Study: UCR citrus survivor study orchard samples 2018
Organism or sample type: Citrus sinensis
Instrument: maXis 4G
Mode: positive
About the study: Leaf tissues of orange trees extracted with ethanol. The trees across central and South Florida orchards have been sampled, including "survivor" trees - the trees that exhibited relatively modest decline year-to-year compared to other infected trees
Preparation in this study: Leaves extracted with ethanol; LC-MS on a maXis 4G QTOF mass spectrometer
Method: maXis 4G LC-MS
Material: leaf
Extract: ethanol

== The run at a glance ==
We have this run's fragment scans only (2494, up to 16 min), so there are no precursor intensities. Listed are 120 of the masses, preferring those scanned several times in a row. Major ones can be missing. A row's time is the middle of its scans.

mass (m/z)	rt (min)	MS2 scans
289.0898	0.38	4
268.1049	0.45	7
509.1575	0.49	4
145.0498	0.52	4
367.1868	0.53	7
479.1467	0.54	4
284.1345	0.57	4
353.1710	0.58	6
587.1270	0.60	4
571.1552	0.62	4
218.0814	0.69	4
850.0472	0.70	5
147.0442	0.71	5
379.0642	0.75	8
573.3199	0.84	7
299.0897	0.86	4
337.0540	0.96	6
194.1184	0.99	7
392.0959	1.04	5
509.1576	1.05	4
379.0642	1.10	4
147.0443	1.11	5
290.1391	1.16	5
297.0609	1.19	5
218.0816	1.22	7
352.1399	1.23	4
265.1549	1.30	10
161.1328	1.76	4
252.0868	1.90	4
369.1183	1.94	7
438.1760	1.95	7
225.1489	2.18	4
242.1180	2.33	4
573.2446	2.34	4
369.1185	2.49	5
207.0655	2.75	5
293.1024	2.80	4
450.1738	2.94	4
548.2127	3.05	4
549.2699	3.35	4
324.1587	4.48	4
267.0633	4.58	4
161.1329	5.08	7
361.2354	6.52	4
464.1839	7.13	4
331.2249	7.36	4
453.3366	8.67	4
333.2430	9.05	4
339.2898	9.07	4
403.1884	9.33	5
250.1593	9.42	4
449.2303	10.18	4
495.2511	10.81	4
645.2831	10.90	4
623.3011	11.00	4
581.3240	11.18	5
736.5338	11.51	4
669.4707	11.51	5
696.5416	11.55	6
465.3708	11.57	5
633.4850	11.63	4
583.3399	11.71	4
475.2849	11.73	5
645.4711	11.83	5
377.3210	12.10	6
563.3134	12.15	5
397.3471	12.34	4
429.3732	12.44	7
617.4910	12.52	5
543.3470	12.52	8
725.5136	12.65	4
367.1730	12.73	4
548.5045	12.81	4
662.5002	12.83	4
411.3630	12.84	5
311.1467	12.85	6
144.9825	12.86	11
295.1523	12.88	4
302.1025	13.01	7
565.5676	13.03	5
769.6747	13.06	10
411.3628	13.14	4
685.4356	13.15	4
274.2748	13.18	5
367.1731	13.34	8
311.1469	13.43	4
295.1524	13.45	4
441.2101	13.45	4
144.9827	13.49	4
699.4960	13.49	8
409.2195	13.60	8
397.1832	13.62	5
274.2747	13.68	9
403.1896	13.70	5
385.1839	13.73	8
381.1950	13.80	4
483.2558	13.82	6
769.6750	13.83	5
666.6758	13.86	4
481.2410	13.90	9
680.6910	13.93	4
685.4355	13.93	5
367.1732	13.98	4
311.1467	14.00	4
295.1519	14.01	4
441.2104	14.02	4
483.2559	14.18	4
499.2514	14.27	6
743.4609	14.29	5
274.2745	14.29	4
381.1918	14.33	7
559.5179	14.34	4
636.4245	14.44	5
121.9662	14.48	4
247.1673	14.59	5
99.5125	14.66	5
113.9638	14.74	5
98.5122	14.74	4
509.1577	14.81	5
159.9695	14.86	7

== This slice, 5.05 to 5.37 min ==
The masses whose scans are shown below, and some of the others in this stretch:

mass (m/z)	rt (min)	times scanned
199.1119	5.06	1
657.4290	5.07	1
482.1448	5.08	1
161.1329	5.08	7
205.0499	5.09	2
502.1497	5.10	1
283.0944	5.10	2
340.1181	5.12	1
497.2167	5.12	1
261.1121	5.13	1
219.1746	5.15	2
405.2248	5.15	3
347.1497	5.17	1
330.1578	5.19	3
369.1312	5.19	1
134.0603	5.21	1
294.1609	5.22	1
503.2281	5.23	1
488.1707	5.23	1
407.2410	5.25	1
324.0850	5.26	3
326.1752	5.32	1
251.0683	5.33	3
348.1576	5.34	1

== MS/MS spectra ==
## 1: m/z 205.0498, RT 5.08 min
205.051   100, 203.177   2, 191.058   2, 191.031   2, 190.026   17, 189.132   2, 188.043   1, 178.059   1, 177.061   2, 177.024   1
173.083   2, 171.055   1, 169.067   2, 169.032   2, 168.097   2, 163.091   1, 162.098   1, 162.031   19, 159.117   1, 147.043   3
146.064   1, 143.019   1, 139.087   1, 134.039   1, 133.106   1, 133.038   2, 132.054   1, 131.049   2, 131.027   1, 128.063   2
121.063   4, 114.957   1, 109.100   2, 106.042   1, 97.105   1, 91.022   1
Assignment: The ion is C11H9O4+.
Fragment ions:
  131.049: C9H7O+ (loss of C2H2O3)
  162.031: C9H6O3+•
  190.026: C10H6O4+•
  205.051: C11H9O4+ (precursor)
Structure candidates for C11H8O4 [M+H]+, most likely first:
  0.10 4-methoxyfuro[2,3-f][1]benzofuran-8-ol, COc1c2ccoc2c(O)c2ccoc12
  0.06 8-methoxy-2-oxochromene-5-carbaldehyde, COc1ccc(C=O)c2ccc(=O)oc12
  0.05 Cc1cc2oc3cc(C)oc3c(=O)c2o1
  0.79 something else

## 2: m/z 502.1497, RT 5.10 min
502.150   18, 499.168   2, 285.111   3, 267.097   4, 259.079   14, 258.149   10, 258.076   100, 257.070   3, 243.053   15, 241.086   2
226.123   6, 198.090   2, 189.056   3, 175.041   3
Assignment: Formula candidates: C20H28N3O10S+, score 0.24.

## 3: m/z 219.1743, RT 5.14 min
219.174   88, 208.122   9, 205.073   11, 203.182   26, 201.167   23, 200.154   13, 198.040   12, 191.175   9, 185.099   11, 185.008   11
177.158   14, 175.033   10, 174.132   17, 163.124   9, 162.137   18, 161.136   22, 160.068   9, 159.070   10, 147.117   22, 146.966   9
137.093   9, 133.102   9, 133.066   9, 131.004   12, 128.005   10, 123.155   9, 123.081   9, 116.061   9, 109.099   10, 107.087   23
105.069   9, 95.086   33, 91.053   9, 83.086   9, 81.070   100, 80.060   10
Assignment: The ion is C15H23O+.

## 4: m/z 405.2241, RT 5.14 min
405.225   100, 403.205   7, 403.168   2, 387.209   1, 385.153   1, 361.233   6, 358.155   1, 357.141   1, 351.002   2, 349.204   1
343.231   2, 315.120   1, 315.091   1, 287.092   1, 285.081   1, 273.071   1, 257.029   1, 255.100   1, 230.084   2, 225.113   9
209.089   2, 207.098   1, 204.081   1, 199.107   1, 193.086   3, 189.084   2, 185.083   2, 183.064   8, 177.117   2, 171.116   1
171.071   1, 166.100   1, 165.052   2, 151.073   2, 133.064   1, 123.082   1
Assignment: Best ion formula, uncertain: C21H34NaO6+. A better scan would help confirm this.

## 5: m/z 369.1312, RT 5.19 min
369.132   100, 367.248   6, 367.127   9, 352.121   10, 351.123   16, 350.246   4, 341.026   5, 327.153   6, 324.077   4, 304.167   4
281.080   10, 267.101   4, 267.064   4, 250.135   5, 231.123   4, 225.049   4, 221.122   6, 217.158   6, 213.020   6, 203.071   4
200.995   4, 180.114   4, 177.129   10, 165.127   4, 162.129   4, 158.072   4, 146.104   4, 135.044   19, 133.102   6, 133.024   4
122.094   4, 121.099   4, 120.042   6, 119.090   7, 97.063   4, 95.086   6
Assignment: Best ion formula, uncertain: C19H22NaO6+.

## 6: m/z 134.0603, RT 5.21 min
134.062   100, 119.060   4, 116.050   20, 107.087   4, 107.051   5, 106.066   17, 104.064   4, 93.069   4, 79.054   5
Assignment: Likely formula C8H7NO ([M+H]+, ion C8H8NO+).

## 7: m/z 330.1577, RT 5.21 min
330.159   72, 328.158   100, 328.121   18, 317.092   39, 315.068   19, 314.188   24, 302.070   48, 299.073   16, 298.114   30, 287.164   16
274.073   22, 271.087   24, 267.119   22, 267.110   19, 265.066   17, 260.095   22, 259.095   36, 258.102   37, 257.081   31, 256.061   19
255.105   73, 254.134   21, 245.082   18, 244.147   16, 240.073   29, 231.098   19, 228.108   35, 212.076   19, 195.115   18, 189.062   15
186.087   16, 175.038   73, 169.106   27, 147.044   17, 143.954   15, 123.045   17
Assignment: The ion is C19H21N3NaO+. Another ion of the same compound would help confirm this. Some main peaks are unassigned, so the spectrum may be mixed.

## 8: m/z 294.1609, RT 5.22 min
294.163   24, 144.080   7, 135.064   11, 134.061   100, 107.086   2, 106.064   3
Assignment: Likely formula C18H19N3O ([M+H]+, ion C18H20N3O+). A better scan would help confirm this.
Fragment ions:
  134.061: C8H8NO+ (loss of C10H12N2)
  294.163: C18H20N3O+ (precursor)
Structure candidates for C18H19N3O [M+H]+, most likely first:
  0.25 N-[2-(1H-indol-3-yl)ethyl]-2-(methylamino)benzamide, CNc1ccccc1C(=O)NCCc1c[nH]c2ccccc12
  0.03 2-(2-aminophenyl)-N-[2-(1H-indol-3-yl)ethyl]acetamide, Nc1ccccc1CC(=O)NCCc1c[nH]c2ccccc12 (in silico)
  0.72 something else

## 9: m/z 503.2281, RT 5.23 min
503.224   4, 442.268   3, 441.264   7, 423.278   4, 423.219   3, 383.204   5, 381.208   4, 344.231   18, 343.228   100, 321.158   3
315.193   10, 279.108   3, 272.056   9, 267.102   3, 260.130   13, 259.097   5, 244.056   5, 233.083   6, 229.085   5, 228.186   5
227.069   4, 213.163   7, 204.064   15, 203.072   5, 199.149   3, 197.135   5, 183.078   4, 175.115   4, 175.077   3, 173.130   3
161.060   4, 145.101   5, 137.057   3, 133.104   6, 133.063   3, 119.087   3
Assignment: Best ion formula, uncertain: C27H35O9+. A better scan would help confirm this.
Fragment ions:
  145.101: C11H13+
  161.060: C10H9O2+
  259.097: C15H15O4+
  343.228: C22H31O3+ (loss of C5H4O6)
  503.224: C27H35O9+ (precursor)
Structure candidates for C27H34O9 [M+H]+, most likely first:
  0.05 Cyclocalamin, COC(=O)CC1OC(C)(C)C2C(=O)C(O)C3(C)C(CCC4(C)C(c5ccoc5)OC(=O)C5OC543)C12C
  0.05 Isocyclocalamin, COC(=O)CC1OC(C)(C)C2C(O)C(=O)C3(C)C(CCC4(C)C(c5ccoc5)OC(=O)C5OC543)C12C
  0.03 COC(=O)CC1OC(C)(C)C2CC(=O)C3(C)C(C(O)CC4(C)C(c5ccoc5)OC(=O)C5OC543)C12C
  0.87 something else

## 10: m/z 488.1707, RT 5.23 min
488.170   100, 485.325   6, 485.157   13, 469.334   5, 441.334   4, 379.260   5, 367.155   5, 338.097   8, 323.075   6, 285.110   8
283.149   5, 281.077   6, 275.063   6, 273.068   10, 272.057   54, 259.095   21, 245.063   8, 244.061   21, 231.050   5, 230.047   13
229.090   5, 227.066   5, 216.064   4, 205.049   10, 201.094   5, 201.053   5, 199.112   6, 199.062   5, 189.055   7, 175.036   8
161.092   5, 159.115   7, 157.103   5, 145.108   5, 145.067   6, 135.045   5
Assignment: Fragments with one fitting formula: 161.092 C6H13N2O3+, 145.108 C5H13N4O+.

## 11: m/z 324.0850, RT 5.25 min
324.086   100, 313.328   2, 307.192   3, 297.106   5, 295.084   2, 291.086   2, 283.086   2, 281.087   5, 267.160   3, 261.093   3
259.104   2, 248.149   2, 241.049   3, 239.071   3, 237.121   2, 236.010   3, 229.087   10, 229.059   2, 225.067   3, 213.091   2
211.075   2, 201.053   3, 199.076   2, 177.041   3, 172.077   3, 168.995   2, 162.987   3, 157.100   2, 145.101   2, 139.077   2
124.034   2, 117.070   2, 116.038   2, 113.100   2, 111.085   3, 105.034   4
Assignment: Best ion formula, uncertain: C16H15NNaO5+. Another ion of the same compound would help confirm this.

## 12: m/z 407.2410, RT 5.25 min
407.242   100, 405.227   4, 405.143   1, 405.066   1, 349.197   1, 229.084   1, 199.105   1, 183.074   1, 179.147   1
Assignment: Best ion formula, uncertain: C21H36NaO6+.

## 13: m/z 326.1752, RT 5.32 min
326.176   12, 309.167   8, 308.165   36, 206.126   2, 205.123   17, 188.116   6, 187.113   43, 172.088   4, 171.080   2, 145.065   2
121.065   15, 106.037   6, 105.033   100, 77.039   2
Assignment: Likely formula C20H23NO3 ([M+H]+, ion C20H24NO3+).
Fragment ions:
  105.033: C7H5O+
  121.065: C8H9O+
  187.113: C13H15O+ (loss of C7H9NO2)
  205.123: C13H17O2+ (loss of C7H7NO)
  308.165: C20H22NO2+ (loss of H2O)
  326.176: C20H24NO3+ (precursor)

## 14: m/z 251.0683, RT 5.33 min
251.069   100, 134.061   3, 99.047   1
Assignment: Best ion formula, uncertain: C14H12NaO3+. Another ion of the same compound would help confirm this.

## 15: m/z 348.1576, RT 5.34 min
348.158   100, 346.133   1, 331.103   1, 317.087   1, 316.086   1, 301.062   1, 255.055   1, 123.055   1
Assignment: Elutes with scan 13, and the two masses fit one molecule, C20H23NO3, as [M+H]+ there and [M+Na]+ here. The ion is then C20H23NNaO3+.

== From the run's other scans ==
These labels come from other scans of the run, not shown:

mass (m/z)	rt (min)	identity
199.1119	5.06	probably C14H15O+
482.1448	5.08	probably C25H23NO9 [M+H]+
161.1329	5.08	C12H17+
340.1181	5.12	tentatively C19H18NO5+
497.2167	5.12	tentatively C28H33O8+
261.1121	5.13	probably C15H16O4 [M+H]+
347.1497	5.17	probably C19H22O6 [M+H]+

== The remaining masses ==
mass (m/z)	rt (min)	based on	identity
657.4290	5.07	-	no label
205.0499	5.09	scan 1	C11H9O4+
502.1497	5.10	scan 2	no label
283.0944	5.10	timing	probably [M+Na]+ of the molecule that gives 261.1121 (C15H16O4)
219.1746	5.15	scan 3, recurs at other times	probably C15H23O+ (perhaps background, or a peak's tail)
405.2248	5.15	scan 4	tentatively C21H34NaO6+
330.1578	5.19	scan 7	probably C19H21N3NaO+ (the spectrum may be mixed)
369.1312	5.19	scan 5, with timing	probably [M+Na]+ of the molecule that gives 347.1497 (C19H22O6)
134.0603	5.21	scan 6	probably C8H7NO [M+H]+
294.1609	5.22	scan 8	probably C18H19N3O [M+H]+
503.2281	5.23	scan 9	tentatively C27H35O9+
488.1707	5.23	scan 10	no label
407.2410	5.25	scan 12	tentatively C21H36NaO6+
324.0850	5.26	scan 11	tentatively C16H15NNaO5+
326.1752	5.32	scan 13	probably C20H23NO3 [M+H]+
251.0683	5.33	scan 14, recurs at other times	tentatively C14H12NaO3+ (perhaps background, or a peak's tail)
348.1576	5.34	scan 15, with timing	probably [M+Na]+ of the molecule that gives 326.1752 (C20H23NO3)

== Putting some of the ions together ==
- At 5.13 min, 2 masses probably come from one molecule, C15H16O4: 261.1121 [M+H]+ and 283.0944 [M+Na]+.
- At 5.17 min, 2 masses probably come from one molecule, C19H22O6: 347.1497 [M+H]+ and 369.1312 [M+Na]+.
- At 5.32 min, 2 masses probably come from one molecule, C20H23NO3: 326.1752 [M+H]+ and 348.1576 [M+Na]+.